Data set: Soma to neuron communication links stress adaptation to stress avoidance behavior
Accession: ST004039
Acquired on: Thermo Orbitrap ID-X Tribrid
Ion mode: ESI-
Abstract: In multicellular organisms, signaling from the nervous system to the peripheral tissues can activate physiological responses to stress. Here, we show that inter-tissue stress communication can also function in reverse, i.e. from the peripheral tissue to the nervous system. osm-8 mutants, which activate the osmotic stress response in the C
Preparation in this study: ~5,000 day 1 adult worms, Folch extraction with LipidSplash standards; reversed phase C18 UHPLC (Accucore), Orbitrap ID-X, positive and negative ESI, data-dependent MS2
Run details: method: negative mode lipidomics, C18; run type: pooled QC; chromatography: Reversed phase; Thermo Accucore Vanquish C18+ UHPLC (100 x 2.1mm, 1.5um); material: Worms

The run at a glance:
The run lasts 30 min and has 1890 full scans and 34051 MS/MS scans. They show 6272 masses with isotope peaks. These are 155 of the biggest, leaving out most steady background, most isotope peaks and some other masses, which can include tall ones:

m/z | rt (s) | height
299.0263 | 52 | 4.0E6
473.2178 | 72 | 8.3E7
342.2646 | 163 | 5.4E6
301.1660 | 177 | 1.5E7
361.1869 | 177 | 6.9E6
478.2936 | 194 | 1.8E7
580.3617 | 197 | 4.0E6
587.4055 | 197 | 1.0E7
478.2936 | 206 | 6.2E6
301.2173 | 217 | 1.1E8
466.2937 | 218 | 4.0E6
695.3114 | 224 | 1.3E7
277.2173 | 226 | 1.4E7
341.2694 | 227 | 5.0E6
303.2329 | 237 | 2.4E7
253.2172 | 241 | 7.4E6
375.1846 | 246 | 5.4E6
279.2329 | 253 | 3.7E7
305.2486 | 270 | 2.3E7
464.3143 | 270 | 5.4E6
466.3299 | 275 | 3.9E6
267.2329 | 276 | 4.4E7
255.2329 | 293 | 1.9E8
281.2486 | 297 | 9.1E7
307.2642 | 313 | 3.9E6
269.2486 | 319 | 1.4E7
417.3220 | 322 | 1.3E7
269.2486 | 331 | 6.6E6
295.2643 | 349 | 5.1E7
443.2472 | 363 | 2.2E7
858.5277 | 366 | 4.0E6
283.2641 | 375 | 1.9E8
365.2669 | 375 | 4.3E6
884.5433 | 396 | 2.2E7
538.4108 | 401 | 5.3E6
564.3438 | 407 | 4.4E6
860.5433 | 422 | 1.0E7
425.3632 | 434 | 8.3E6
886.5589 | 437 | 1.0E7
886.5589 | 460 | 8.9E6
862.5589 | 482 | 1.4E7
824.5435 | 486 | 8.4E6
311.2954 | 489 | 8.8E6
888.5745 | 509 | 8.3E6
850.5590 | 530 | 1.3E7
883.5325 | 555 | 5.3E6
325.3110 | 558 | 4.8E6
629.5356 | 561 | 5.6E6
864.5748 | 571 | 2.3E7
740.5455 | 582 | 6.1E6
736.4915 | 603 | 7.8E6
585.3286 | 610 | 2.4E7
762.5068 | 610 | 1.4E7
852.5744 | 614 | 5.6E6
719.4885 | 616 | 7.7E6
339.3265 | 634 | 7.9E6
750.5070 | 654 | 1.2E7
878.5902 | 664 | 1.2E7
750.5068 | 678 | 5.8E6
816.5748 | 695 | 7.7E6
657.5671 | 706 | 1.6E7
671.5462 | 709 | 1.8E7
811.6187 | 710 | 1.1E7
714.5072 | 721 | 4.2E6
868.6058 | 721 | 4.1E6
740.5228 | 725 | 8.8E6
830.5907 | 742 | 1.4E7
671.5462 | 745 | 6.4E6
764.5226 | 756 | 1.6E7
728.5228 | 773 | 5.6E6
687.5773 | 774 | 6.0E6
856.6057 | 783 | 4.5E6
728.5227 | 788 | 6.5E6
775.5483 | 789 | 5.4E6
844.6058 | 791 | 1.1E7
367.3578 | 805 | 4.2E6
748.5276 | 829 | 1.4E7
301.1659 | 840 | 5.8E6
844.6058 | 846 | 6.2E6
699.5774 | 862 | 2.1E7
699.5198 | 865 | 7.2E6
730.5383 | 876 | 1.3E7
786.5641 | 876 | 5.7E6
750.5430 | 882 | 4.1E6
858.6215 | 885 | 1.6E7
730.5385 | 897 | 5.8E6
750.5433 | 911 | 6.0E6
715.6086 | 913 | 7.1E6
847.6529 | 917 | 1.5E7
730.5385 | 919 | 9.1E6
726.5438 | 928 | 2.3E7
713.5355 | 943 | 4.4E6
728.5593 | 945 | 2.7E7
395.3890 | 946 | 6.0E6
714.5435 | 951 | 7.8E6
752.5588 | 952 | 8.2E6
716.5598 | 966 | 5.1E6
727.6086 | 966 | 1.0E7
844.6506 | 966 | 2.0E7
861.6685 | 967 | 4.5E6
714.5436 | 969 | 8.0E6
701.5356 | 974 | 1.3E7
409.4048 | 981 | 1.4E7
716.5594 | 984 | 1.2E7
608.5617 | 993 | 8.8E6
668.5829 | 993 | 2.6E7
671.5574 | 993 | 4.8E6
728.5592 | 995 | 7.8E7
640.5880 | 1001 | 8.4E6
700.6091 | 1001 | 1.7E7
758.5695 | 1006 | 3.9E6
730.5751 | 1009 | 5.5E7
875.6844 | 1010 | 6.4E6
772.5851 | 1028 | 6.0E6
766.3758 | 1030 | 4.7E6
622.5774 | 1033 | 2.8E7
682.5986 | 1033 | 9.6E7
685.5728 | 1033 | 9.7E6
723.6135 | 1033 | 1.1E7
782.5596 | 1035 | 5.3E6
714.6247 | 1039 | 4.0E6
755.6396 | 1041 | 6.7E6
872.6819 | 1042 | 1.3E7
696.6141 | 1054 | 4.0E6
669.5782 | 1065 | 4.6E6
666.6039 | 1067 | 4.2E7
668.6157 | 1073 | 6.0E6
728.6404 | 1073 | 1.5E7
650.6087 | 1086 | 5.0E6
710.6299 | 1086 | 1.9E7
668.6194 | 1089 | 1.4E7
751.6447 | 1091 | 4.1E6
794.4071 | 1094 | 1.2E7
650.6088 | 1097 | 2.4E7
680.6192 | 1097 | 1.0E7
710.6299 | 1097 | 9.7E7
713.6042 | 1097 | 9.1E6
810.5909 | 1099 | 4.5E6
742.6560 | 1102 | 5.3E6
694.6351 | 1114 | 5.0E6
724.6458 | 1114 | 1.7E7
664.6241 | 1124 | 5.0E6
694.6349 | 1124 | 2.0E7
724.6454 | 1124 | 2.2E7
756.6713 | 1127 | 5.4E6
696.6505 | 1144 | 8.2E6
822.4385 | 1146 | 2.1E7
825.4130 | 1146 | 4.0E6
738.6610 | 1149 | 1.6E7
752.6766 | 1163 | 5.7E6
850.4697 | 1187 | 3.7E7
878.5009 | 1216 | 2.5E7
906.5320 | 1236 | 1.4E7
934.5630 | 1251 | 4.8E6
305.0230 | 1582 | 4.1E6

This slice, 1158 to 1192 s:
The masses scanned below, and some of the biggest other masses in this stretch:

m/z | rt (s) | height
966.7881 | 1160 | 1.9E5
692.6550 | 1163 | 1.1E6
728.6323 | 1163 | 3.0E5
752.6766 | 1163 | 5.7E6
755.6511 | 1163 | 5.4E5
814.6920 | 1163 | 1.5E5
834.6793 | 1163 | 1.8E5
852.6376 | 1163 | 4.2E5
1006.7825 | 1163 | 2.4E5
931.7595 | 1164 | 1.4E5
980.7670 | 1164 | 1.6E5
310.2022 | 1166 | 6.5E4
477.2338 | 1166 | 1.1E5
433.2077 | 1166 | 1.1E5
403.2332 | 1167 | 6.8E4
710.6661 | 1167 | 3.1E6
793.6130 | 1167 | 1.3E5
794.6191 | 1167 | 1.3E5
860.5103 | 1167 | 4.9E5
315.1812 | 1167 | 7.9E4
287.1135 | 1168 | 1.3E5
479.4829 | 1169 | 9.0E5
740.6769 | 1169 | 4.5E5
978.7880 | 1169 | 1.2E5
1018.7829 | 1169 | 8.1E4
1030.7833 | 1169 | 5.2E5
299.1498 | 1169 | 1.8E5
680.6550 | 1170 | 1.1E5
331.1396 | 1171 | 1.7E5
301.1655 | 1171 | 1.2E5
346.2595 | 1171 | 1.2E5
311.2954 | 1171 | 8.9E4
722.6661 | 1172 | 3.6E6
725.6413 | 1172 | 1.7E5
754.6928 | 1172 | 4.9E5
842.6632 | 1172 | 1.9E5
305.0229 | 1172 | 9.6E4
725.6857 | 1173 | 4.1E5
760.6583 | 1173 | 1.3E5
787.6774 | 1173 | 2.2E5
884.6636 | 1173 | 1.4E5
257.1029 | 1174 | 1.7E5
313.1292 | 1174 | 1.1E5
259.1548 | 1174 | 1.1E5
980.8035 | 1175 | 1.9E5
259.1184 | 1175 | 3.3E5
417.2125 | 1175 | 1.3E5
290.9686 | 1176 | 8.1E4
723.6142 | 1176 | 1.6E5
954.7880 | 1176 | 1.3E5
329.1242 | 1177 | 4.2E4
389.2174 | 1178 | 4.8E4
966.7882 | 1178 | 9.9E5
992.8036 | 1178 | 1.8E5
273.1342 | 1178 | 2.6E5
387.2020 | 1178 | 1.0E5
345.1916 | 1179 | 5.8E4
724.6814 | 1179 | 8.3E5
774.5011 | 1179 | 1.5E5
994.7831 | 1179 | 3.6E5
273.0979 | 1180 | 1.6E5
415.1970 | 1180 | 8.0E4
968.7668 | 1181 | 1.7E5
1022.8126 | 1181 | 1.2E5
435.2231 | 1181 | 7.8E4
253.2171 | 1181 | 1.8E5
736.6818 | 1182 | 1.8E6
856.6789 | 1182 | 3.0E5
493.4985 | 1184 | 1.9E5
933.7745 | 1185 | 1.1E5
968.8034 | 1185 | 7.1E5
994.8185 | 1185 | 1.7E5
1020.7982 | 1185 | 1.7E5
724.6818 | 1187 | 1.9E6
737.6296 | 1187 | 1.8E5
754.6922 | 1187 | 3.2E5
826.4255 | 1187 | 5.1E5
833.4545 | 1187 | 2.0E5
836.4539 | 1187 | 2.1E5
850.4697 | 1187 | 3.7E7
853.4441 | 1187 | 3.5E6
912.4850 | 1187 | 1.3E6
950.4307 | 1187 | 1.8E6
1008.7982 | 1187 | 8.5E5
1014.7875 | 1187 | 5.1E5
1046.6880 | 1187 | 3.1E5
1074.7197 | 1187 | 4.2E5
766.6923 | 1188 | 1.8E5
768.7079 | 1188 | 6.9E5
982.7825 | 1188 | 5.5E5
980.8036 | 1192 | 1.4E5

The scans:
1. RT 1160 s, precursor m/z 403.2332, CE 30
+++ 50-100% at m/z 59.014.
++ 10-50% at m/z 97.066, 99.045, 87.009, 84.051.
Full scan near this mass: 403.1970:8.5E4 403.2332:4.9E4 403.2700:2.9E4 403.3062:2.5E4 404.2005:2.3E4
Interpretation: Composition C20H35O8-; not identified further. Confidence 0.98.
Annotated peaks: 59.014 C2H3O2-; 87.009 C3H3O3-; 97.066 C6H9O-; 99.045 C5H7O2-

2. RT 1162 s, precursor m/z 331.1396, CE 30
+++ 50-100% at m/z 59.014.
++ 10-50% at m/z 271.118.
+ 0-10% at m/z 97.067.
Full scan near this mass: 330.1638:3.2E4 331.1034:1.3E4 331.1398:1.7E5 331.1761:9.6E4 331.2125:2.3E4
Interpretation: Composition C15H23O8-; not identified further. Confidence 0.96.
Annotated peaks: 59.014 C2H3O2-; 97.067 C6H9O-; 271.118 C13H19O6- (loss of C2H4O2)

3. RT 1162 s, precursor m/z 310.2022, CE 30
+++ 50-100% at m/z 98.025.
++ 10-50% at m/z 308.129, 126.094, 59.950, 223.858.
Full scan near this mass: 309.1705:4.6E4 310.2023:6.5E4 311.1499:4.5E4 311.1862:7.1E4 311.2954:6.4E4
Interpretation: Tentative composition C17H28NO4-.

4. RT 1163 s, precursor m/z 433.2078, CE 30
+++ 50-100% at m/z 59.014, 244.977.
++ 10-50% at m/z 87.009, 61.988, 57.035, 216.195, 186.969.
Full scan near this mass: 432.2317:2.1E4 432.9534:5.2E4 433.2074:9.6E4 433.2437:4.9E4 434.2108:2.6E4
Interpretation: Tentative composition C20H33O10-. A better scan would help confirm this. Some main peaks are unassigned, so the spectrum may be mixed. The spectrum may be mixed.

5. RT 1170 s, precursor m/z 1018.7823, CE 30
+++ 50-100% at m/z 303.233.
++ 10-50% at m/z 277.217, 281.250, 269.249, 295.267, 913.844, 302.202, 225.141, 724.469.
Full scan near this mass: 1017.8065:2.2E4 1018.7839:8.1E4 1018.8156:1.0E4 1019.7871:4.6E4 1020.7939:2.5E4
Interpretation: Ion C58H110NNaO9P-, likely [M+Na-2H]- of C58H112NO9P; structure open. This ion alone may not settle the call. Confidence 0.73.
Annotated peaks: 269.249 C17H33O2-; 277.217 C18H29O2-; 303.233 C20H31O2-

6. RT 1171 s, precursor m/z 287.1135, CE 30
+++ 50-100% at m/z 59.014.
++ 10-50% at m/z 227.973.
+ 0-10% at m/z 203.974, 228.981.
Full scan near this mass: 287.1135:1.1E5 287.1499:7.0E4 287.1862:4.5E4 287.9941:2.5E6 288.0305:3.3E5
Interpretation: Tentative composition C13H19O7-. Confidence 0.56. The spectrum may be mixed.
Annotated peaks: 59.014 C2H3O2-

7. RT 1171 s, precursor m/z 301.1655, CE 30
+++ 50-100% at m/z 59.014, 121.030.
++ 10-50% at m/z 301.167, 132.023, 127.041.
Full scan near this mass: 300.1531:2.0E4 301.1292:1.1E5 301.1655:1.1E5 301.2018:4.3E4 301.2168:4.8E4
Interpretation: Tentative composition C15H25O6-. Confidence 0.64. The spectrum may be mixed.
Annotated peaks: 59.014 C2H3O2-; 121.030 C7H5O2-; 127.041 C6H7O3-; 301.167 precursor

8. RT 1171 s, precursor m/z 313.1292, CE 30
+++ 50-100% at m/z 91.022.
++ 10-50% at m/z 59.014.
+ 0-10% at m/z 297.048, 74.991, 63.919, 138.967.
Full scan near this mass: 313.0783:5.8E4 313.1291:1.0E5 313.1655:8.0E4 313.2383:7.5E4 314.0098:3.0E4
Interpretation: Tentative composition C15H21O7-. This ion alone may not settle the call. Some main peaks are unassigned, so the spectrum may be mixed. The spectrum may be mixed.

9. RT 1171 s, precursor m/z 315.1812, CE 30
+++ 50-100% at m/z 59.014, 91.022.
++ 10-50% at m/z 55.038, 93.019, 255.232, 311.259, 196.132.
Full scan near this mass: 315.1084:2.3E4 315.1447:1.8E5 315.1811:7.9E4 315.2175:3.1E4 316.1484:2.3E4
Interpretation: Composition C16H27O6-; not identified further. A better scan would help confirm this. The spectrum may be mixed.

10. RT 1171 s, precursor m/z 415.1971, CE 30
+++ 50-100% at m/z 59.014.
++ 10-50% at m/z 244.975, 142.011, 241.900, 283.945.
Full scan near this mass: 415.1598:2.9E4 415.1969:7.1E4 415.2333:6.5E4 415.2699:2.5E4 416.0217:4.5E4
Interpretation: Composition C20H31O9-; not identified further. A better scan would help confirm this. Confidence 0.94. The spectrum may be mixed.
Annotated peaks: 59.014 C2H3O2-

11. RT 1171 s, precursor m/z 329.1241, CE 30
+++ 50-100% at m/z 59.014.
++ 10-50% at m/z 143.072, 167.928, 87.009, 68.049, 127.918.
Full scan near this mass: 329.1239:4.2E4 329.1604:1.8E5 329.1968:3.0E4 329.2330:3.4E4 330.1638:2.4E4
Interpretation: Composition C15H21O8-; not identified further. A better scan would help confirm this. Confidence 0.92. The spectrum may be mixed.
Annotated peaks: 59.014 C2H3O2-; 87.009 C3H3O3-; 143.072 C7H11O3-

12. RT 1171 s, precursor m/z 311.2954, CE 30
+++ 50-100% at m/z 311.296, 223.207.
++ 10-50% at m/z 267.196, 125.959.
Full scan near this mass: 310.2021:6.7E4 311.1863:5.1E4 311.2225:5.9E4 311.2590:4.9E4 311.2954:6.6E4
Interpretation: Tentative composition C20H39O2-. The spectrum may be mixed.

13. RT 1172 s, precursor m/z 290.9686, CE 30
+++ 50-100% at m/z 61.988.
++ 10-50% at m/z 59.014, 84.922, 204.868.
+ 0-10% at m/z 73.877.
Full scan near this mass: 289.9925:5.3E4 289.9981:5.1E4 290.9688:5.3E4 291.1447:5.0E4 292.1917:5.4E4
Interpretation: Formula candidates: C8H5Cl2N4O4- 0.33. The spectrum may be mixed.

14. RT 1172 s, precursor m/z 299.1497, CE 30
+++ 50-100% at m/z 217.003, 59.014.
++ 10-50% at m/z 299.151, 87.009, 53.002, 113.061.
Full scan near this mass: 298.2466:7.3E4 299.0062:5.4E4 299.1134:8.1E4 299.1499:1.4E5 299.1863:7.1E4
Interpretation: Tentative composition C15H23O6-. A better scan would help confirm this. Confidence 0.71. The spectrum may be mixed.
Annotated peaks: 59.014 C2H3O2-; 87.009 C3H3O3-; 113.061 C6H9O2-; 299.151 precursor

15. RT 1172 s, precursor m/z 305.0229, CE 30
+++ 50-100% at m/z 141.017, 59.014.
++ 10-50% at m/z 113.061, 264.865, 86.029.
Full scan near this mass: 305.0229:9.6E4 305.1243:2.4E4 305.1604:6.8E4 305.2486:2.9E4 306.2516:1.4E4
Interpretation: Reads as salt cluster ion (C8H12O8Na3-). Confidence 0.97. The spectrum may be mixed.

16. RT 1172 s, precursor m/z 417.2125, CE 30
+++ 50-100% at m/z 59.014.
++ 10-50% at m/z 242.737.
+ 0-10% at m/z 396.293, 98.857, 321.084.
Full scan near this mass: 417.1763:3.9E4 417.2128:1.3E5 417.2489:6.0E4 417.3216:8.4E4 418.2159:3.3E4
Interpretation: Tentative composition C20H33O9-. Confidence 0.51. The spectrum may be mixed.
Annotated peaks: 59.014 C2H3O2-

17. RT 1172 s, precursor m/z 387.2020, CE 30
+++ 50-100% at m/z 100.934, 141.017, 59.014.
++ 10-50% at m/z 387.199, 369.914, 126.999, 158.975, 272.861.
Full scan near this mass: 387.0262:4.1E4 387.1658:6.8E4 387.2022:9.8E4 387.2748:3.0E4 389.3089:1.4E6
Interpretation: Tentative composition C19H31O8-. A better scan would help confirm this. Some main peaks are unassigned, so the spectrum may be mixed. The spectrum may be mixed.

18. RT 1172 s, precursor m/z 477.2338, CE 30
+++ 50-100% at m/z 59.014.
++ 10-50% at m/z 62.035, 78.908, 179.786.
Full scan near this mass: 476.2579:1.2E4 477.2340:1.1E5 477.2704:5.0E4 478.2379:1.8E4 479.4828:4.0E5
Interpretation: Tentative composition C22H37O11-. Confidence 0.58.
Annotated peaks: 59.014 C2H3O2-

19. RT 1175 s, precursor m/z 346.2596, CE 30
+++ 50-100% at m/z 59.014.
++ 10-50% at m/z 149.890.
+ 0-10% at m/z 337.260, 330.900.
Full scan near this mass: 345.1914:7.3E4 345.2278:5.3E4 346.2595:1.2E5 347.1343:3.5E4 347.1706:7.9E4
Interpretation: Composition C18H36NO5-; not identified further. Confidence 0.97.
Annotated peaks: 59.014 C2H3O2-

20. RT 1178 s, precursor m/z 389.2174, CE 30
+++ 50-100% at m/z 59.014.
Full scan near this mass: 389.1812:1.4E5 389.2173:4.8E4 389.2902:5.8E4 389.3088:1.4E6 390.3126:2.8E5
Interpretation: Composition C19H33O8-; not identified further. Confidence 0.95.
Annotated peaks: 59.014 C2H3O2-

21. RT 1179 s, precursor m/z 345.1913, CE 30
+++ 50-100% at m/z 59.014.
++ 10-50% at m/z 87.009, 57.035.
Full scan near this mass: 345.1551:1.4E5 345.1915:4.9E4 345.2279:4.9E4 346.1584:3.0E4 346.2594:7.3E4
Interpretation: Composition C17H29O7-; not identified further. Confidence 0.98.
Annotated peaks: 57.035 C3H5O-; 59.014 C2H3O2-; 87.009 C3H3O3-

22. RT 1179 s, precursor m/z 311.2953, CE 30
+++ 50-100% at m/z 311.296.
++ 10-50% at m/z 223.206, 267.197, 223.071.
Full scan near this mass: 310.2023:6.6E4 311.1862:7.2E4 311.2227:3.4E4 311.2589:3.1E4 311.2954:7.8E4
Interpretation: Composition C20H39O2-; not identified further. Confidence 0.98. Class: Prenol lipids.
Annotated peaks: 223.206 C15H27O- (loss of C5H12O); 311.296 precursor

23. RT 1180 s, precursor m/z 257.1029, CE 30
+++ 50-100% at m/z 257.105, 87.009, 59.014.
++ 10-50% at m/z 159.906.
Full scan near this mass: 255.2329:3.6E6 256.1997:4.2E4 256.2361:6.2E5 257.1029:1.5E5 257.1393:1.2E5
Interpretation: Composition C12H17O6-; not identified further. Confidence 0.97.
Annotated peaks: 59.014 C2H3O2-; 87.009 C3H3O3-; 257.105 precursor

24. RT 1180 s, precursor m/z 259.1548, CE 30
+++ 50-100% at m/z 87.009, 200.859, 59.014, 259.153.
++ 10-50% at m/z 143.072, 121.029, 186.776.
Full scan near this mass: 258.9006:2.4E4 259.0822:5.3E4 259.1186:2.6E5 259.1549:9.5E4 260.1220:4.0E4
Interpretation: Composition C13H23O5-; not identified further. Confidence 0.99.
Annotated peaks: 59.014 C2H3O2-; 87.009 C3H3O3-; 121.029 C7H5O2-; 143.072 C7H11O3-; 259.153 precursor

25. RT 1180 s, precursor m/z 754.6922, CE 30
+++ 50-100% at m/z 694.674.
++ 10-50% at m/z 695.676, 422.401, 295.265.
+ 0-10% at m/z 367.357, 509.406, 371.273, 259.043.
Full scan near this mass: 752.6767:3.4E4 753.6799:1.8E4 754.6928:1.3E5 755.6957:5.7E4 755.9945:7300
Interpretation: [M+CH3COO]- of Cer 44:0;O3, C44H89NO4. Confidence 0.96.
Annotated peaks: 295.265 C19H35O2-; 422.401 C27H52NO2-; 694.674 C44H88NO4- (loss of C2H4O2)

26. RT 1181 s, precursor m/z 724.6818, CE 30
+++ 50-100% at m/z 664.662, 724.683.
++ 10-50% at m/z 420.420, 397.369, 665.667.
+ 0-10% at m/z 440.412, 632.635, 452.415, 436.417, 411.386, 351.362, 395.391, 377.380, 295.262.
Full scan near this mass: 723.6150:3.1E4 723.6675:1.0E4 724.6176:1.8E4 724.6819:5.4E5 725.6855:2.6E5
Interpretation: [M+CH3COO]- of Cer 43:0;O2, C43H87NO3. Confidence 0.97.
Annotated peaks: 397.369 C25H49O3-; 420.420 C28H54NO-; 632.635 C42H82NO2- (loss of C3H8O3); 664.662 C43H86NO3- (loss of C2H4O2); 724.683 precursor

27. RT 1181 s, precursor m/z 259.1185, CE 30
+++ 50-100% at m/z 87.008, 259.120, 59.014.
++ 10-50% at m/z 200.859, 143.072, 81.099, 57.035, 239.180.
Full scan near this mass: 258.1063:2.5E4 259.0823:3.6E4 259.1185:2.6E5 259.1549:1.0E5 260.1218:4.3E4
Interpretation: Composition C12H19O6-; not identified further. Confidence 0.99.
Annotated peaks: 57.035 C3H5O-; 59.014 C2H3O2-; 87.008 C3H3O3-; 143.072 C7H11O3-; 259.120 precursor

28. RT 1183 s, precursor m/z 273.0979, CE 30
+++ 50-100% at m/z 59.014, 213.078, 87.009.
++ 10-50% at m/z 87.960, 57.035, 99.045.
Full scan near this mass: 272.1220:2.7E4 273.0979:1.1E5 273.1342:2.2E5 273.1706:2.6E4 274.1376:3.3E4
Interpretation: Composition C12H17O7-; not identified further. Confidence 0.99.
Annotated peaks: 57.035 C3H5O-; 59.014 C2H3O2-; 87.009 C3H3O3-; 99.045 C5H7O2-

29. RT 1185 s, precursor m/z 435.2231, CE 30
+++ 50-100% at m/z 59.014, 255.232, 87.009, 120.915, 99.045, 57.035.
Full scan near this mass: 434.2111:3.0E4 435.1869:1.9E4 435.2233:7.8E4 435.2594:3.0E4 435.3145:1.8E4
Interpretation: Tentative composition C20H35O10-. This ion alone may not settle the call. Confidence 0.80.
Annotated peaks: 57.035 C3H5O-; 59.014 C2H3O2-; 87.009 C3H3O3-; 99.045 C5H7O2-; 255.232 C16H31O2-

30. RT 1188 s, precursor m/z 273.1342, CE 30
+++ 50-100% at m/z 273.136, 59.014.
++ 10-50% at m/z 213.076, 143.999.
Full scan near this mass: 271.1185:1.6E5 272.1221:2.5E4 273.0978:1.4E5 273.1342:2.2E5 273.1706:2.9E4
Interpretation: Composition C13H21O6-; not identified further. Confidence 0.90.
Annotated peaks: 59.014 C2H3O2-; 213.076 C10H13O5- (loss of C3H8O); 273.136 precursor

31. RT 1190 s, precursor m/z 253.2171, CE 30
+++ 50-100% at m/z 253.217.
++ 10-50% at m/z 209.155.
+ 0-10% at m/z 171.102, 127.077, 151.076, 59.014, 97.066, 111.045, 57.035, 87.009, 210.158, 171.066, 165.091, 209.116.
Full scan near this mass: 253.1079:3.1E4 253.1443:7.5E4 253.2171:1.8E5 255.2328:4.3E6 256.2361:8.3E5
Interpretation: Composition C16H29O2-; not identified further. Possibly formed in the source. Confidence 0.98.
Annotated peaks: 57.035 C3H5O-; 59.014 C2H3O2-; 97.066 C6H9O-; 111.045 C6H7O2-; 127.077 C7H11O2-; 209.155 C13H21O2- (loss of C3H8); 253.217 precursor

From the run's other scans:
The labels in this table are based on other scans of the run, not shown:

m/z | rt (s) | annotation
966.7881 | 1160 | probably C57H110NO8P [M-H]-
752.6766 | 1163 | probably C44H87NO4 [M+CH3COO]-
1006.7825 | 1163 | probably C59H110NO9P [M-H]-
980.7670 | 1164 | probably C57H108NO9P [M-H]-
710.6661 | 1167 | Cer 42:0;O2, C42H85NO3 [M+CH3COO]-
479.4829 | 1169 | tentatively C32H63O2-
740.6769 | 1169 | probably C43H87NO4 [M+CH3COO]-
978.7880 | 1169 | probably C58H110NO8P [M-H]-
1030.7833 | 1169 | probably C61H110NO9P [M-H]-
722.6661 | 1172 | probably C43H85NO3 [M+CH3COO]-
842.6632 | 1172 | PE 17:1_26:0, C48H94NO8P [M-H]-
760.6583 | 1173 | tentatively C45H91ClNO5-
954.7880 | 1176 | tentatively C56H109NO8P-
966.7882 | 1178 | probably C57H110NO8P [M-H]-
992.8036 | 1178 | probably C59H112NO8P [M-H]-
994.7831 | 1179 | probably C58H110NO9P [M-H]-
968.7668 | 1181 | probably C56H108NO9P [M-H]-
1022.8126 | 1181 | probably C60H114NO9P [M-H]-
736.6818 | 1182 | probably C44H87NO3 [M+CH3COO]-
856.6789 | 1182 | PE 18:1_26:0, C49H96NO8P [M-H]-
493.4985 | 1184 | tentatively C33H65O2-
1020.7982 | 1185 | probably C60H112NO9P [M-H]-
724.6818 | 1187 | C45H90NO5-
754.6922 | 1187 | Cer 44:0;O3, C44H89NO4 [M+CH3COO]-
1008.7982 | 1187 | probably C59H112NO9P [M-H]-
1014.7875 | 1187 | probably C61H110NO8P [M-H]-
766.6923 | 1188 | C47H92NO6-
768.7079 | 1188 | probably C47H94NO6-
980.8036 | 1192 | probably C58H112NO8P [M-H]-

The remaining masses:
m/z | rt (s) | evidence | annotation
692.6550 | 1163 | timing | probably [M-H]- of the molecule that gives 752.6766 (C44H87NO4)
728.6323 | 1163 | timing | probably [M+Cl]- of the molecule that gives 752.6766 (C44H87NO4)
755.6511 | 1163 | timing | probably [M+NO3]- of the molecule that gives 752.6766 (C44H87NO4)
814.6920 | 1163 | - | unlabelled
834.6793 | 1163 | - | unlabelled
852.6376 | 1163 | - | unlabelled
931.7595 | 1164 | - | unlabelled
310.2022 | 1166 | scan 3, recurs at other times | tentatively C17H28NO4- (perhaps background, or a peak's tail)
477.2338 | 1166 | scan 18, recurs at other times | tentatively C22H37O11- (perhaps background, or a peak's tail)
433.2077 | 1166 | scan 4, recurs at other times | tentatively C20H33O10- (the spectrum may be mixed) (perhaps background, or a peak's tail)
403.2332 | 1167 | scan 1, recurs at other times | C20H35O8- (perhaps background, or a peak's tail)
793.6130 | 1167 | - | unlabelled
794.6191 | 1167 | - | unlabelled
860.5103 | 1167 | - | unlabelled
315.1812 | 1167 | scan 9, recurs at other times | probably C16H27O6- (the spectrum may be mixed) (perhaps background, or a peak's tail)
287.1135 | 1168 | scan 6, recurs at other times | tentatively C13H19O7- (the spectrum may be mixed) (perhaps background, or a peak's tail)
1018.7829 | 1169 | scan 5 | probably C58H112NO9P [M+Na-2H]-
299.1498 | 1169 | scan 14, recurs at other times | tentatively C15H23O6- (the spectrum may be mixed) (perhaps background, or a peak's tail)
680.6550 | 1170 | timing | probably [M-H]- of the molecule that gives 740.6769 (C43H87NO4)
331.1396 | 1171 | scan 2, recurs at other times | C15H23O8- (perhaps background, or a peak's tail)
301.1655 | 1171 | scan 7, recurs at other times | tentatively C15H25O6- (the spectrum may be mixed) (perhaps background, or a peak's tail)
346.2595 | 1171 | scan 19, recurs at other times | C18H36NO5- (perhaps background, or a peak's tail)
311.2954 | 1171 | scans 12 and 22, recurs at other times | tentatively C20H39O2- (the spectrum may be mixed) (perhaps background, or a peak's tail)
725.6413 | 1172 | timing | probably [M+NO3]- of the molecule that gives 722.6661 (C43H85NO3)
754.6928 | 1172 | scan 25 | Cer 44:0;O3, C44H89NO4 [M+CH3COO]-
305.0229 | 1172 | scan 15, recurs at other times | probably a salt cluster ion (perhaps background, or a peak's tail)
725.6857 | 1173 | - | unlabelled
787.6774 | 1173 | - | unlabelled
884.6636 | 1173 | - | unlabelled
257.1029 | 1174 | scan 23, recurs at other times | C12H17O6- (perhaps background, or a peak's tail)
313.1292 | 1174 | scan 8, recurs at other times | tentatively C15H21O7- (the spectrum may be mixed) (perhaps background, or a peak's tail)
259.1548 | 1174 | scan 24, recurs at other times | C13H23O5- (perhaps background, or a peak's tail)
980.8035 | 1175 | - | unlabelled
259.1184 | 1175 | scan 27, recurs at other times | C12H19O6- (perhaps background, or a peak's tail)
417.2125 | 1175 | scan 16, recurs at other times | tentatively C20H33O9- (the spectrum may be mixed) (perhaps background, or a peak's tail)
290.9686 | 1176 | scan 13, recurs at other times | unlabelled (perhaps background, or a peak's tail)
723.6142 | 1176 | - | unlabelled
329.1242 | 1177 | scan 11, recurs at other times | probably C15H21O8- (the spectrum may be mixed) (perhaps background, or a peak's tail)
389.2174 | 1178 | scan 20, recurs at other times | C19H33O8- (perhaps background, or a peak's tail)
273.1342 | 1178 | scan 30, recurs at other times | C13H21O6- (perhaps background, or a peak's tail)
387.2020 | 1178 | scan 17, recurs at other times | tentatively C19H31O8- (the spectrum may be mixed) (perhaps background, or a peak's tail)
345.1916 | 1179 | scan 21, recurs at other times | C17H29O7- (perhaps background, or a peak's tail)
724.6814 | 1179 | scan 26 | Cer 43:0;O2, C43H87NO3 [M+CH3COO]-
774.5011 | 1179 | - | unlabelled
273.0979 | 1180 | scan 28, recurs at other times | C12H17O7- (perhaps background, or a peak's tail)
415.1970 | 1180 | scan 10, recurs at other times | probably C20H31O9- (the spectrum may be mixed) (perhaps background, or a peak's tail)
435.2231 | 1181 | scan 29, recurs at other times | tentatively C20H35O10- (perhaps background, or a peak's tail)
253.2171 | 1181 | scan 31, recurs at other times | C16H29O2- (perhaps background, or a peak's tail)
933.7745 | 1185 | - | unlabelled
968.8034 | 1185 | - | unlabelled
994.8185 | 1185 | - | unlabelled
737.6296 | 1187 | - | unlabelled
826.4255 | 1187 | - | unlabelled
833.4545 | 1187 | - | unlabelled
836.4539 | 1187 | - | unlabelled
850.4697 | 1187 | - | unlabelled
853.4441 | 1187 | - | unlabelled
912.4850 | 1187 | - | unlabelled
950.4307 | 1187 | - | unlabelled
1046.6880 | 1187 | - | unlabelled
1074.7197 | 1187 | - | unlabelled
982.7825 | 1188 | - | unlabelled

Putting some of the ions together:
- At 1163 s, 4 masses probably come from one molecule, C44H87NO4: 752.6766 [M+CH3COO]-, 692.6550 [M-H]-, 728.6323 [M+Cl]- and 755.6511 [M+NO3]-.
- At 1169 s, 2 masses probably come from one molecule, C43H87NO4: 740.6769 [M+CH3COO]- and 680.6550 [M-H]-.
- At 1172 s, 2 masses probably come from one molecule, C43H85NO3: 722.6661 [M+CH3COO]- and 725.6413 [M+NO3]-.